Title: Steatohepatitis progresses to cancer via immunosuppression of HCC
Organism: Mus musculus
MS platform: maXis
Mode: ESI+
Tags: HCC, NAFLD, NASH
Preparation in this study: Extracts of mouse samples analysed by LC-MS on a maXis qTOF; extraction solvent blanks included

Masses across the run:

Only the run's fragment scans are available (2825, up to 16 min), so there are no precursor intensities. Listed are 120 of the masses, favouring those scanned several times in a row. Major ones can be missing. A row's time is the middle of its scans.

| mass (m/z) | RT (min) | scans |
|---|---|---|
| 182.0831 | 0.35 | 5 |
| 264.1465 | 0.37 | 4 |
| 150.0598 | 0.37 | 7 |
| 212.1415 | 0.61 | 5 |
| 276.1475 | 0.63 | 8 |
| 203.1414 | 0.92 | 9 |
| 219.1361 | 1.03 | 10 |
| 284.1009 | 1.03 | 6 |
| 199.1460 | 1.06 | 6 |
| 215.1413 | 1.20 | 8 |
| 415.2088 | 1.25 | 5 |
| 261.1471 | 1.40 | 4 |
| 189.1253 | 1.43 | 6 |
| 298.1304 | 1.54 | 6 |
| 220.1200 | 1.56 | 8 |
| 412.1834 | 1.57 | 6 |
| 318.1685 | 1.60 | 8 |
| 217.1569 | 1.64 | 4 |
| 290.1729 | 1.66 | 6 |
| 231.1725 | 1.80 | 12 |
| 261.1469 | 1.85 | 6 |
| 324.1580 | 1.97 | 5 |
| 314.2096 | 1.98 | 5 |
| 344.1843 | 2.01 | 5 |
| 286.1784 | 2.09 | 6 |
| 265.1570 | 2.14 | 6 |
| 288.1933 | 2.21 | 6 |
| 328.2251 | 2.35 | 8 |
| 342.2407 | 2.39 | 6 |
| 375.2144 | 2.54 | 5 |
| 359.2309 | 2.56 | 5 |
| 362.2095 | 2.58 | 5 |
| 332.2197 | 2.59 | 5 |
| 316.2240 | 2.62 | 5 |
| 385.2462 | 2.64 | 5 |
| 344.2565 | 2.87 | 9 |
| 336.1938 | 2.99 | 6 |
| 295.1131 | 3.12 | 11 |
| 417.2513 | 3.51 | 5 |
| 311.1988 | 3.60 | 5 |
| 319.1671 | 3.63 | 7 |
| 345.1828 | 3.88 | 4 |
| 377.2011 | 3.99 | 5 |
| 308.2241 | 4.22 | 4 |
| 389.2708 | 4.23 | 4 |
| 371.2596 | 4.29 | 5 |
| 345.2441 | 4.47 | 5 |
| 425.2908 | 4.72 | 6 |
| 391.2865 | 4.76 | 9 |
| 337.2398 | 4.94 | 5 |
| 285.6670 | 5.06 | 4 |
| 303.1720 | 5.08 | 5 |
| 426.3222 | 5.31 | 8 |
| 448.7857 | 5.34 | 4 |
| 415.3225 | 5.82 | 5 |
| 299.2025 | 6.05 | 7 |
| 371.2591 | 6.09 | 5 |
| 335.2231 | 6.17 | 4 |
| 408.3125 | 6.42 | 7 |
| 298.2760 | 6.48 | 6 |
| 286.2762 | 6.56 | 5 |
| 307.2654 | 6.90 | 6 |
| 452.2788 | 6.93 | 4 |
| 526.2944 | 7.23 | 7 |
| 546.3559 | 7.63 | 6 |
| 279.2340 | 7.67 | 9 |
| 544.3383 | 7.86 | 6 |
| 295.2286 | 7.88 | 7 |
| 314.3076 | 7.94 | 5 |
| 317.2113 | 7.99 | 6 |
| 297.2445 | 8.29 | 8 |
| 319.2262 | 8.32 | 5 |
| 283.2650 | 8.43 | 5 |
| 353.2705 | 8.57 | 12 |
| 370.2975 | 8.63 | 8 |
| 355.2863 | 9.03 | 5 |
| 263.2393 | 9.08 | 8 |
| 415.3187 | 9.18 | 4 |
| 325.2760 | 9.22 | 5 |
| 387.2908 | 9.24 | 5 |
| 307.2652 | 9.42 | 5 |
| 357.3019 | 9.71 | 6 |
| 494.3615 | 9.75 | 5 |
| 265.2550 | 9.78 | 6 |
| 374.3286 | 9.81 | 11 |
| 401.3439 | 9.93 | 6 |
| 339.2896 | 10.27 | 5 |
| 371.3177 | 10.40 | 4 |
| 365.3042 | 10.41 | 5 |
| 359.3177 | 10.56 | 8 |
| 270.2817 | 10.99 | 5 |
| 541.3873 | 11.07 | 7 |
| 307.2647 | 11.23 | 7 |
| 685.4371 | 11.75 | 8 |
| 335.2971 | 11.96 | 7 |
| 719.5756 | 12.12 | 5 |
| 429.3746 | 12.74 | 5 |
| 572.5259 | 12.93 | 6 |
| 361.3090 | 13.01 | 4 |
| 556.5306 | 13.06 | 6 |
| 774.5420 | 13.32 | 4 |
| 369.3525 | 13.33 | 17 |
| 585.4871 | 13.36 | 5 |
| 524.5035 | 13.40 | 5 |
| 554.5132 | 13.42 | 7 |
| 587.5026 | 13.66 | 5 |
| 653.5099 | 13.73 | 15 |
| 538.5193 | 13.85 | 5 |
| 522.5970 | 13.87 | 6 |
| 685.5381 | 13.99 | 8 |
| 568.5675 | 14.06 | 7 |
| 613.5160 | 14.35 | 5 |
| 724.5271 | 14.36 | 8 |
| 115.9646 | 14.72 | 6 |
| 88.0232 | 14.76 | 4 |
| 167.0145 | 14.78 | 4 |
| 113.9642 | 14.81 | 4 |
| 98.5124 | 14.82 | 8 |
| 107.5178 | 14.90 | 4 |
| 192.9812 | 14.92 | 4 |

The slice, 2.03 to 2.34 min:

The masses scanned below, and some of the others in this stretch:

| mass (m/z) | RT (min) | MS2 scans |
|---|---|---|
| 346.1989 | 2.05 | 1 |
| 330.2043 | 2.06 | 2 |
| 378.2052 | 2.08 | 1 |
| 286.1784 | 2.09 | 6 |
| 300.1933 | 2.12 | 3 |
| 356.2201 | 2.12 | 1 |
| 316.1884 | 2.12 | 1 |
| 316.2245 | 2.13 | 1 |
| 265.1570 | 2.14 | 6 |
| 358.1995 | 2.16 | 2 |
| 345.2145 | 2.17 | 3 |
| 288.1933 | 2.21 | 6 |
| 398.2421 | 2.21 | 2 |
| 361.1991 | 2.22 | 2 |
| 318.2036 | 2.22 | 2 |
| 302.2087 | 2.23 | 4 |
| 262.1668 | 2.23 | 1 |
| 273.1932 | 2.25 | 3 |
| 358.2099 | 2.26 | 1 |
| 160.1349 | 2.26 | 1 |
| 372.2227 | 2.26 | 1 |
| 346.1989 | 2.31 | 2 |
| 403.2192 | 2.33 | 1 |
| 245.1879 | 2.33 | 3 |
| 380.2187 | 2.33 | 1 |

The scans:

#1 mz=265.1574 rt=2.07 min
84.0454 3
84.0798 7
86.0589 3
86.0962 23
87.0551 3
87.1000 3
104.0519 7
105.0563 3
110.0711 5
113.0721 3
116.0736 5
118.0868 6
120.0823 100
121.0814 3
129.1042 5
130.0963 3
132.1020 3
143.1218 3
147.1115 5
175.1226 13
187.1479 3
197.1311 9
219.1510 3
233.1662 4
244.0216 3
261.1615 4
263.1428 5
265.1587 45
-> Likely Phenylalanylvaline, CC(C)C(NC(=O)C(N)Cc1ccccc1)C(=O)O or a close isomer (C14H20N2O3, [M+H]+). Class: Carboxylic acids and derivatives.
Peak formulas, by exact mass:
  m/z 84.0798 C5H10N+
  m/z 86.0962 C5H12N+
  m/z 104.0519 C7H6N+
  m/z 118.0868 C5H12NO2+
  m/z 120.0823 C8H10N+
  m/z 129.1042 C6H13N2O+
  m/z 175.1226 C11H15N2+ loss of C3H6O3
  m/z 197.1311 C10H17N2O2+ loss of C4H4O
  m/z 265.1587 C14H21N2O3+ (precursor)

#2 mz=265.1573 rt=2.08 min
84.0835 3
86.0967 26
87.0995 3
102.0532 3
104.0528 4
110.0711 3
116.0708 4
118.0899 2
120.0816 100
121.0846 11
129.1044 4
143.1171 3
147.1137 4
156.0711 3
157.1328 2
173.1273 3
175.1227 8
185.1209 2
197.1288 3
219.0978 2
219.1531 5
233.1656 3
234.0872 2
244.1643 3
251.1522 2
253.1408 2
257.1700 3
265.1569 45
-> Likely Phenylalanylvaline, CC(C)C(NC(=O)C(N)Cc1ccccc1)C(=O)O or a close isomer (C14H20N2O3, [M+H]+). Class: Carboxylic acids and derivatives.
Peak formulas, by exact mass:
  m/z 86.0967 C5H12N+
  m/z 116.0708 C5H10NO2+
  m/z 120.0816 C8H10N+
  m/z 129.1044 C6H13N2O+
  m/z 147.1137 C6H15N2O2+
  m/z 175.1227 C11H15N2+ loss of C3H6O3
  m/z 265.1569 C14H21N2O3+ (precursor)

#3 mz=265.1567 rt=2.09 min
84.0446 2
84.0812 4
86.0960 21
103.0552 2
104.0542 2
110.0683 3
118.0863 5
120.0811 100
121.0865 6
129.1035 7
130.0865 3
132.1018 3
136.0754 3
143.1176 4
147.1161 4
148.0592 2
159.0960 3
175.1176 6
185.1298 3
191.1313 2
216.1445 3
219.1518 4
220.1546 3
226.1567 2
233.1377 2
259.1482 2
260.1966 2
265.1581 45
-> Likely Phenylalanylvaline, CC(C)C(NC(=O)C(N)Cc1ccccc1)C(=O)O or a close isomer (C14H20N2O3, [M+H]+). Class: Carboxylic acids and derivatives.
Peak formulas, by exact mass:
  m/z 86.0960 C5H12N+
  m/z 118.0863 C5H12NO2+
  m/z 120.0811 C8H10N+
  m/z 129.1035 C6H13N2O+
  m/z 147.1161 C11H15+
  m/z 265.1581 C14H21N2O3+ (precursor)

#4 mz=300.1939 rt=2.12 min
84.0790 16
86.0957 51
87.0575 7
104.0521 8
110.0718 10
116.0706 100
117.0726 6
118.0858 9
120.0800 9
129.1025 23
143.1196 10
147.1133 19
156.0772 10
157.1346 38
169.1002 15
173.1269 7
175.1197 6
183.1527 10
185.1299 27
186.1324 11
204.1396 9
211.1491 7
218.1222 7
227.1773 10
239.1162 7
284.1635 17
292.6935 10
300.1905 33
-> C14H26N3O4+; most likely C14H25N3O4 as [M+H]+. No structure assigned. Class: Carboxylic acids and derivatives.
Peak formulas, by exact mass:
  m/z 86.0957 C5H12N+
  m/z 87.0575 C3H7N2O+
  m/z 110.0718 C5H8N3+
  m/z 116.0706 C5H10NO2+
  m/z 118.0858 C5H12NO2+
  m/z 120.0800 C8H10N+
  m/z 129.1025 C6H13N2O+
  m/z 143.1196 C7H15N2O+
  m/z 147.1133 C6H15N2O2+
  m/z 156.0772 C6H10N3O2+
  m/z 157.1346 C8H17N2O+
  m/z 169.1002 C13H13+
  m/z 185.1299 C9H17N2O2+
  m/z 204.1396 C13H18NO+
  m/z 227.1773 C12H23N2O2+ loss of C2H3NO2
  m/z 284.1635 C13H22N3O4+ loss of CH4
  m/z 300.1905 C14H26N3O4+ (precursor)
Chance of each structure for C14H25N3O4 [M+H]+:
  Leu-Ala-Pro, CC(C)CC(N)C(=O)NC(C)C(=O)N1CCCC1C(=O)O 0.20
  Ala-Ile-Pro, CCC(C)C(NC(=O)C(C)N)C(=O)N1CCCC1C(=O)O 0.12
  Ala-Leu-Pro, CC(C)CC(NC(=O)C(C)N)C(=O)N1CCCC1C(=O)O 0.12
  Ile-Ala-Pro, CCC(C)C(N)C(=O)NC(C)C(=O)N1CCCC1C(=O)O 0.10
  something else 0.46

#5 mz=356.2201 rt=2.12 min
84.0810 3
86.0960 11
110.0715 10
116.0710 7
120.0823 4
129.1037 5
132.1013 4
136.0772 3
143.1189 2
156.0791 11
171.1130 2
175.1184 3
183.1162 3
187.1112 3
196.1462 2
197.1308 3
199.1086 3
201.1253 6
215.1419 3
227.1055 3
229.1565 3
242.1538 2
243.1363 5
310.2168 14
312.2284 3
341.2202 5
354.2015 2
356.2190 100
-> Ion formula probably C17H30N3O5+. This scan alone may not settle the call.
Peak formulas, by exact mass:
  m/z 84.0810 C5H10N+
  m/z 86.0960 C5H12N+
  m/z 110.0715 C5H8N3+
  m/z 116.0710 C5H10NO2+
  m/z 120.0823 C8H10N+
  m/z 129.1037 C6H13N2O+
  m/z 132.1013 C6H14NO2+
  m/z 136.0772 C8H10NO+
  m/z 143.1189 C7H15N2O+
  m/z 171.1130 C8H15N2O2+
  m/z 183.1162 C14H15+
  m/z 196.1462 C10H18N3O+
  m/z 197.1308 C10H17N2O2+
  m/z 199.1086 C9H15N2O3+
  m/z 201.1253 C9H17N2O3+
  m/z 229.1565 C11H21N2O3+
  m/z 243.1363 C11H19N2O4+
  m/z 310.2168 C16H28N3O3+ loss of CH2O2
  m/z 312.2284 C16H30N3O3+ loss of CO2
  m/z 356.2190 C17H30N3O5+ (precursor)

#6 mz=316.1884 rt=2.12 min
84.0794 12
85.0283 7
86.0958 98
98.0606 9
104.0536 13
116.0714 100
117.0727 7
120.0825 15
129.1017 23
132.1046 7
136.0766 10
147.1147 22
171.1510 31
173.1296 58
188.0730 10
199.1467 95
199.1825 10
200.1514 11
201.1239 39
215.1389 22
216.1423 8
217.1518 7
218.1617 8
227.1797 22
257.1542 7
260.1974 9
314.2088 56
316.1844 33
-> C14H26N3O5+; most likely C14H25N3O5 as [M+H]+. No structure assigned.
Peak formulas, by exact mass:
  m/z 84.0794 C5H10N+
  m/z 85.0283 C4H5O2+
  m/z 86.0958 C5H12N+
  m/z 98.0606 C5H8NO+
  m/z 116.0714 C5H10NO2+
  m/z 120.0825 C8H10N+
  m/z 129.1017 C6H13N2O+
  m/z 136.0766 C8H10NO+
  m/z 147.1147 C6H15N2O2+
  m/z 171.1510 C9H19N2O+
  m/z 173.1296 C8H17N2O2+
  m/z 188.0730 C11H10NO2+
  m/z 199.1467 C10H19N2O2+
  m/z 199.1825 C11H23N2O+
  m/z 201.1239 C9H17N2O3+
  m/z 215.1389 C10H19N2O3+
  m/z 260.1974 C12H26N3O3+ loss of C2O2

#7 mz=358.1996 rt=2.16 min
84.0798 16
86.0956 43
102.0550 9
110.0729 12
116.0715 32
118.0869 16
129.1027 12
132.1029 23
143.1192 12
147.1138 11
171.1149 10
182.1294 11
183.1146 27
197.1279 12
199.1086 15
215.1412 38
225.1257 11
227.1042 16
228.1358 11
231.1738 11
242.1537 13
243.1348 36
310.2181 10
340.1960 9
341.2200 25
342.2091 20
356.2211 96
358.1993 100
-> C16H28N3O6+; most likely C16H27N3O6 as [M+H]+. No structure assigned.
Peak formulas, by exact mass:
  m/z 84.0798 C5H10N+
  m/z 86.0956 C5H12N+
  m/z 102.0550 C4H8NO2+
  m/z 110.0729 C5H8N3+
  m/z 116.0715 C5H10NO2+
  m/z 118.0869 C5H12NO2+
  m/z 129.1027 C6H13N2O+
  m/z 132.1029 C6H14NO2+
  m/z 143.1192 C7H15N2O+
  m/z 147.1138 C6H15N2O2+
  m/z 171.1149 C8H15N2O2+
  m/z 182.1294 C9H16N3O+
  m/z 183.1146 C9H15N2O2+
  m/z 197.1279 C10H17N2O2+
  m/z 199.1086 C9H15N2O3+
  m/z 215.1412 C10H19N2O3+
  m/z 225.1257 C11H17N2O3+
  m/z 227.1042 C10H15N2O4+
  m/z 228.1358 C10H18N3O3+
  m/z 242.1537 C11H20N3O3+
  m/z 243.1348 C11H19N2O4+
  m/z 358.1993 C16H28N3O6+ (precursor)

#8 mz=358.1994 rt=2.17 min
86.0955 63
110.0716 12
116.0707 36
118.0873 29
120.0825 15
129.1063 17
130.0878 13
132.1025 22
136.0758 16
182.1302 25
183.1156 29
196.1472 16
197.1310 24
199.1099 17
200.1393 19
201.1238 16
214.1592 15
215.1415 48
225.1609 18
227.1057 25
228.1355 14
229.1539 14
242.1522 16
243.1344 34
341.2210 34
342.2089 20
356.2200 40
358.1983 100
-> C16H28N3O6+; most likely C16H27N3O6 as [M+H]+. No structure assigned. This scan alone may not settle the call.
Peak formulas, by exact mass:
  m/z 86.0955 C5H12N+
  m/z 110.0716 C5H8N3+
  m/z 116.0707 C5H10NO2+
  m/z 118.0873 C5H12NO2+
  m/z 120.0825 C8H10N+
  m/z 130.0878 C6H12NO2+
  m/z 132.1025 C6H14NO2+
  m/z 136.0758 C8H10NO+
  m/z 182.1302 C9H16N3O+
  m/z 183.1156 C9H15N2O2+
  m/z 197.1310 C10H17N2O2+
  m/z 199.1099 C9H15N2O3+
  m/z 200.1393 C9H18N3O2+
  m/z 201.1238 C9H17N2O3+
  m/z 214.1592 C15H20N+
  m/z 215.1415 C10H19N2O3+
  m/z 225.1609 C12H21N2O2+
  m/z 228.1355 C10H18N3O3+
  m/z 229.1539 C11H21N2O3+
  m/z 242.1522 C11H20N3O3+
  m/z 243.1344 C11H19N2O4+
  m/z 358.1983 C16H28N3O6+ (precursor)

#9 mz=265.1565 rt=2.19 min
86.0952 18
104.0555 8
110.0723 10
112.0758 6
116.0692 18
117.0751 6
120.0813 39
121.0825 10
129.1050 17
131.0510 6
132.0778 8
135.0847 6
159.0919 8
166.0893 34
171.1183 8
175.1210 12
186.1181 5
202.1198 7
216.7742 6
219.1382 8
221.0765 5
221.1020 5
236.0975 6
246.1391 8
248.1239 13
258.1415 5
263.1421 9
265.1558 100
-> Ion formula C14H21N2O3+; adduct and structure open. This scan alone may not settle the call.

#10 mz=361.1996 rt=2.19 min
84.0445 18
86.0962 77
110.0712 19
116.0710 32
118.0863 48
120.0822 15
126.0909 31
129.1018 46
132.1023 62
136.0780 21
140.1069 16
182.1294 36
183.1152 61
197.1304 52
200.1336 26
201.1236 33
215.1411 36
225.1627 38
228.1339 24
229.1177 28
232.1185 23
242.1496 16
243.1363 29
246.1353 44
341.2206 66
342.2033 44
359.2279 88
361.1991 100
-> Ion formula probably C16H29N2O7+. This scan alone may not settle the call.
Peak formulas, by exact mass:
  m/z 84.0445 C4H6NO+
  m/z 86.0962 C5H12N+
  m/z 116.0710 C5H10NO2+
  m/z 118.0863 C5H12NO2+
  m/z 120.0822 C8H10N+
  m/z 126.0909 C7H12NO+
  m/z 129.1018 C6H13N2O+
  m/z 132.1023 C6H14NO2+
  m/z 136.0780 C8H10NO+
  m/z 140.1069 C8H14NO+
  m/z 183.1152 C9H15N2O2+
  m/z 197.1304 C10H17N2O2+
  m/z 201.1236 C9H17N2O3+
  m/z 215.1411 C10H19N2O3+
  m/z 225.1627 C12H21N2O2+
  m/z 229.1177 C10H17N2O4+
  m/z 232.1185 C10H18NO5+
  m/z 243.1363 C11H19N2O4+
  m/z 246.1353 C11H20NO5+
  m/z 361.1991 C16H29N2O7+ (precursor)

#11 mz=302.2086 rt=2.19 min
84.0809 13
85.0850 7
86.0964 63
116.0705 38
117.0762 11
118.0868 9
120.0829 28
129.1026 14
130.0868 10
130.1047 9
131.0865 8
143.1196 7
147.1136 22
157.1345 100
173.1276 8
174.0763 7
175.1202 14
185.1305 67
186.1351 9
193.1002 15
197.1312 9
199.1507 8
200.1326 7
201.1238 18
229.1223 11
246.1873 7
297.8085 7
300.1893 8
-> C14H28N3O4+; most likely C14H27N3O4 as [M+H]+. No structure assigned.
Peak formulas, by exact mass:
  m/z 84.0809 C5H10N+
  m/z 86.0964 C5H12N+
  m/z 116.0705 C5H10NO2+
  m/z 118.0868 C5H12NO2+
  m/z 120.0829 C8H10N+
  m/z 129.1026 C6H13N2O+
  m/z 130.0868 C6H12NO2+
  m/z 131.0865 C10H11+
  m/z 143.1196 C7H15N2O+
  m/z 147.1136 C6H15N2O2+
  m/z 157.1345 C8H17N2O+
  m/z 173.1276 C8H17N2O2+
  m/z 174.0763 C7H12NO4+
  m/z 185.1305 C9H17N2O2+
  m/z 197.1312 C10H17N2O2+
  m/z 201.1238 C9H17N2O3+
Chance of each structure for C14H27N3O4 [M+H]+:
  Ala-Ile-Val, CCC(C)C(NC(=O)C(C)N)C(=O)NC(C(=O)O)C(C)C 0.06
  Ala-Leu-Val, CC(C)CC(NC(=O)C(C)N)C(=O)NC(C(=O)O)C(C)C 0.04
  something else 0.90

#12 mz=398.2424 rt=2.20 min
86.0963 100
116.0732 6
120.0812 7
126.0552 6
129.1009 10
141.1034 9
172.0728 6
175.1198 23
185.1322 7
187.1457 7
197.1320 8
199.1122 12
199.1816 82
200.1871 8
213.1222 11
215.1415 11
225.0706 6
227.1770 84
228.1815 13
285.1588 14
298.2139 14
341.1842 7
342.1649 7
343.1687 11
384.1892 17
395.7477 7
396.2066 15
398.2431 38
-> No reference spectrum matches. No confident formula. By mass alone: 116.0732 C5H10NO2+, 86.0963 C5H12N+.

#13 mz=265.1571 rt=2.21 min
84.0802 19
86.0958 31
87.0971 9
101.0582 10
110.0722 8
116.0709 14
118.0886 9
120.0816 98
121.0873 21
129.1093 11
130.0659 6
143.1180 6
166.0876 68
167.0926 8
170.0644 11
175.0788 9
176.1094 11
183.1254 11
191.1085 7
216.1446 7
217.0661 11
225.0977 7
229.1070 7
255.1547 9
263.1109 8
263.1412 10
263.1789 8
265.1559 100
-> Ion formula probably C14H21N2O3+. Class: Carboxylic acids and derivatives.
Peak formulas, by exact mass:
  m/z 84.0802 C5H10N+
  m/z 86.0958 C5H12N+
  m/z 116.0709 C5H10NO2+
  m/z 118.0886 C5H12NO2+
  m/z 120.0816 C8H10N+
  m/z 130.0659 C9H8N+
  m/z 143.1180 C7H15N2O+
  m/z 166.0876 C9H12NO2+ loss of C5H9NO
  m/z 176.1094 C11H14NO+ loss of C3H7NO2
  m/z 191.1085 C12H15O2+ loss of C2H6N2O
  m/z 265.1559 C14H21N2O3+ (precursor)
Chance of each structure for C14H20N2O3 [M+H]+:
  2-(5-aminopentanoylamino)-3-phenylpropanoic acid, NCCCCC(=O)NC(Cc1ccccc1)C(=O)O 0.31
  something else 0.69

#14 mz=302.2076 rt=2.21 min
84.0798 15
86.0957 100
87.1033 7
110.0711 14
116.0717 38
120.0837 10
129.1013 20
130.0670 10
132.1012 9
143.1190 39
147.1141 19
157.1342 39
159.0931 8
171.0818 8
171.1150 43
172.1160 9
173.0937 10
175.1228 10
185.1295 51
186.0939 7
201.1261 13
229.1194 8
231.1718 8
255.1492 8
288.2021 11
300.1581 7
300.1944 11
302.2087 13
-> C14H28N3O4+; most likely C14H27N3O4 as [M+H]+. No structure assigned. This scan alone may not settle the call.
Peak formulas, by exact mass:
  m/z 84.0798 C5H10N+
  m/z 86.0957 C5H12N+
  m/z 110.0711 C5H8N3+
  m/z 116.0717 C5H10NO2+
  m/z 129.1013 C6H13N2O+
  m/z 130.0670 C9H8N+
  m/z 132.1012 C6H14NO2+
  m/z 143.1190 C7H15N2O+
  m/z 147.1141 C6H15N2O2+
  m/z 157.1342 C8H17N2O+
  m/z 159.0931 C10H11N2+
  m/z 171.1150 C8H15N2O2+
  m/z 173.0937 C7H13N2O3+
  m/z 175.1228 C11H15N2+
  m/z 185.1295 C9H17N2O2+
  m/z 201.1261 C9H17N2O3+
  m/z 229.1194 C10H17N2O4+ loss of C4H11N
  m/z 231.1718 C11H23N2O3+ loss of C3H5NO
  m/z 302.2087 C14H28N3O4+ (precursor)

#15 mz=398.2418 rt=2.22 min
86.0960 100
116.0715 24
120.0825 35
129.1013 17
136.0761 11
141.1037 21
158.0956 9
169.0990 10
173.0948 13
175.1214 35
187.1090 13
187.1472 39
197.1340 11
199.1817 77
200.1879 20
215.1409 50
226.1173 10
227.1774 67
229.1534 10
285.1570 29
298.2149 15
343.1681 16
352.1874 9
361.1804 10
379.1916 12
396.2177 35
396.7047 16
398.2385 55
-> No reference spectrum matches. No confident formula. By mass alone: 116.0715 C5H10NO2+, 86.0960 C5H12N+.

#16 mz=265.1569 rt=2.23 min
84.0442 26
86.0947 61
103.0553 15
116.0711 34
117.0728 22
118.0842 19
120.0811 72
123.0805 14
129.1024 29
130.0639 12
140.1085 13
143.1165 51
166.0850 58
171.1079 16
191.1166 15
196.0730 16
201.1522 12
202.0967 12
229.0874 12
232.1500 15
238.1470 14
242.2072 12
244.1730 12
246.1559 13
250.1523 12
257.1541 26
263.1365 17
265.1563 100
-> Ion formula C14H21N2O3+; adduct and structure open. This scan alone may not settle the call.

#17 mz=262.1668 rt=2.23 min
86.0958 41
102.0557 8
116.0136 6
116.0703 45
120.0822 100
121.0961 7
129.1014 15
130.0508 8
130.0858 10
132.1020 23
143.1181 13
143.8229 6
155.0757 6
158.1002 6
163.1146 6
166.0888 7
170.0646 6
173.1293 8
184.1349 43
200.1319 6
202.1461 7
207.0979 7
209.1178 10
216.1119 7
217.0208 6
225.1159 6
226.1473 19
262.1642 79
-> C12H24NO5+; most likely C12H23NO5 as [M+H]+. No structure assigned. This scan alone may not settle the call.
Peak formulas, by exact mass:
  m/z 86.0958 C5H12N+
  m/z 102.0557 C4H8NO2+
  m/z 116.0703 C5H10NO2+
  m/z 120.0822 C8H10N+
  m/z 130.0508 C5H8NO3+
  m/z 130.0858 C6H12NO2+
  m/z 132.1020 C6H14NO2+
  m/z 166.0888 C9H12NO2+
  m/z 184.1349 C10H18NO2+ loss of C2H6O3
  m/z 202.1461 C10H20NO3+ loss of C2H4O2
  m/z 209.1178 C12H17O3+ loss of 2 H2O + NH3
  m/z 226.1473 C12H20NO3+ loss of 2 H2O
  m/z 262.1642 C12H24NO5+ (precursor)

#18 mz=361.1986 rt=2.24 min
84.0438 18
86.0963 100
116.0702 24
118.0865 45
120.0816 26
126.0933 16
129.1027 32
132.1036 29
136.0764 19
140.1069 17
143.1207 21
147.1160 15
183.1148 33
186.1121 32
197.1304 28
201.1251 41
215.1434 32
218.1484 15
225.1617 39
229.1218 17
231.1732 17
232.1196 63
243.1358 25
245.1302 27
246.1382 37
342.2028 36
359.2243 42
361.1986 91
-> Ion formula probably C16H29N2O7+. This scan alone may not settle the call.
Peak formulas, by exact mass:
  m/z 84.0438 C4H6NO+
  m/z 86.0963 C5H12N+
  m/z 116.0702 C5H10NO2+
  m/z 118.0865 C5H12NO2+
  m/z 120.0816 C8H10N+
  m/z 126.0933 C7H12NO+
  m/z 129.1027 C6H13N2O+
  m/z 132.1036 C6H14NO2+
  m/z 136.0764 C8H10NO+
  m/z 140.1069 C8H14NO+
  m/z 147.1160 C11H15+
  m/z 183.1148 C9H15N2O2+
  m/z 186.1121 C9H16NO3+
  m/z 197.1304 C10H17N2O2+
  m/z 201.1251 C9H17N2O3+
  m/z 215.1434 C15H19O+
  m/z 225.1617 C12H21N2O2+
  m/z 231.1732 C11H23N2O3+
  m/z 232.1196 C10H18NO5+
  m/z 243.1358 C11H19N2O4+
  m/z 245.1302 C14H17N2O2+
  m/z 361.1986 C16H29N2O7+ (precursor)

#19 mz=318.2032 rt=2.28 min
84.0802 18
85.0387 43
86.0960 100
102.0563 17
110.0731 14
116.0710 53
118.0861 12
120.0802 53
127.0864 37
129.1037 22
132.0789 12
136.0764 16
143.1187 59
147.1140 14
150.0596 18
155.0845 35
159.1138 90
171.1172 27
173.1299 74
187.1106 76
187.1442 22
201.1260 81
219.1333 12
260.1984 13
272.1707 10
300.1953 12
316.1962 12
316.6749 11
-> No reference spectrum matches. Formula candidates: C14H28N3O5+ 0.85. The first would be C14H27N3O5 as [M+H]+. Assuming C14H28N3O5+: assigned ions: 300.1953 C14H26N3O4+, 260.1984 C12H26N3O3+, 219.1333 C9H19N2O4+, 201.1260 C9H17N2O3+, 187.1442 C9H19N2O2+, 173.1299 C8H17N2O2+, 171.1172 C13H15+, 159.1138 C7H15N2O2+, 155.0845 C12H11+, 147.1140 C6H15N2O2+, 143.1187 C7H15N2O+, 136.0764 C8H10NO+, 129.1037 C6H13N2O+, 127.0864 C6H11N2O+, 120.0802 C8H10N+, 118.0861 C5H12NO2+, 116.0710 C5H10NO2+, 102.0563 C4H8NO2+, 86.0960 C5H12N+, 85.0387 C3H5N2O+, 84.0802 C5H10N+. Precursor loses H2O to 300.1953.

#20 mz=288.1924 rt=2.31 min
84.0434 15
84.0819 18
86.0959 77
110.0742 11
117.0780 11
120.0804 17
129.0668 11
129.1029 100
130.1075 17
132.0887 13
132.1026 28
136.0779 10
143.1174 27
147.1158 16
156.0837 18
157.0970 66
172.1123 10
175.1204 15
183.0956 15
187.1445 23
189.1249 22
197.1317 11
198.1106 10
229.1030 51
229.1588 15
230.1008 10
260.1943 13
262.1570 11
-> C13H26N3O4+; most likely C13H25N3O4 as [M+H]+. No structure assigned. This scan alone may not settle the call.
Peak formulas, by exact mass:
  m/z 84.0434 C4H6NO+
  m/z 84.0819 C5H10N+
  m/z 86.0959 C5H12N+
  m/z 120.0804 C8H10N+
  m/z 129.0668 C5H9N2O2+
  m/z 129.1029 C6H13N2O+
  m/z 132.1026 C6H14NO2+
  m/z 136.0779 C8H10NO+
  m/z 143.1174 C7H15N2O+
  m/z 147.1158 C11H15+
  m/z 157.0970 C7H13N2O2+
  m/z 172.1123 C12H14N+
  m/z 187.1445 C9H19N2O2+
  m/z 189.1249 C8H17N2O3+ loss of C5H9NO
  m/z 197.1317 C10H17N2O2+ loss of C3H9NO2

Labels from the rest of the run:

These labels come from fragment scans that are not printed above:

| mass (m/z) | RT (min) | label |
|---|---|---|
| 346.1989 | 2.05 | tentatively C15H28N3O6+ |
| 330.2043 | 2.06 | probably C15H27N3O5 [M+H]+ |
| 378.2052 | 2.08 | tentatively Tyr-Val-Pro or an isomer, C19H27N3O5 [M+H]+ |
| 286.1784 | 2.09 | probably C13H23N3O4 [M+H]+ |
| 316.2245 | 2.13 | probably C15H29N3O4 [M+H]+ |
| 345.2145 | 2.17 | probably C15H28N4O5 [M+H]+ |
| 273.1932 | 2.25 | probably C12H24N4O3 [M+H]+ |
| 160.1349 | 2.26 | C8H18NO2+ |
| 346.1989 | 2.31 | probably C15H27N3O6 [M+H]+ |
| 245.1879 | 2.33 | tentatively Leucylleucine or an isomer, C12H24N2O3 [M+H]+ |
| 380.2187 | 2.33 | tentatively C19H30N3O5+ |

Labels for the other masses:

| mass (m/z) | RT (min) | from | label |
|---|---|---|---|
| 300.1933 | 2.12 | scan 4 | probably C14H25N3O4 [M+H]+ |
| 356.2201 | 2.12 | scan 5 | tentatively C17H30N3O5+ |
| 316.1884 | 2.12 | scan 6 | probably C14H25N3O5 [M+H]+ |
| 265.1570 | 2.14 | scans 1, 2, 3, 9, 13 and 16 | likely Phenylalanylvaline or an isomer, C14H20N2O3 [M+H]+ |
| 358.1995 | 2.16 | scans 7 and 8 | probably C16H27N3O6 [M+H]+ |
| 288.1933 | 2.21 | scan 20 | probably C13H25N3O4 [M+H]+ |
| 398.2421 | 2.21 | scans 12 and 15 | unknown |
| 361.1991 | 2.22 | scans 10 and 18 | tentatively C16H29N2O7+ |
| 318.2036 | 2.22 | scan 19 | unknown |
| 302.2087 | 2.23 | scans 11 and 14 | probably C14H27N3O4 [M+H]+ |
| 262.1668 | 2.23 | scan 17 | probably C12H23NO5 [M+H]+ |
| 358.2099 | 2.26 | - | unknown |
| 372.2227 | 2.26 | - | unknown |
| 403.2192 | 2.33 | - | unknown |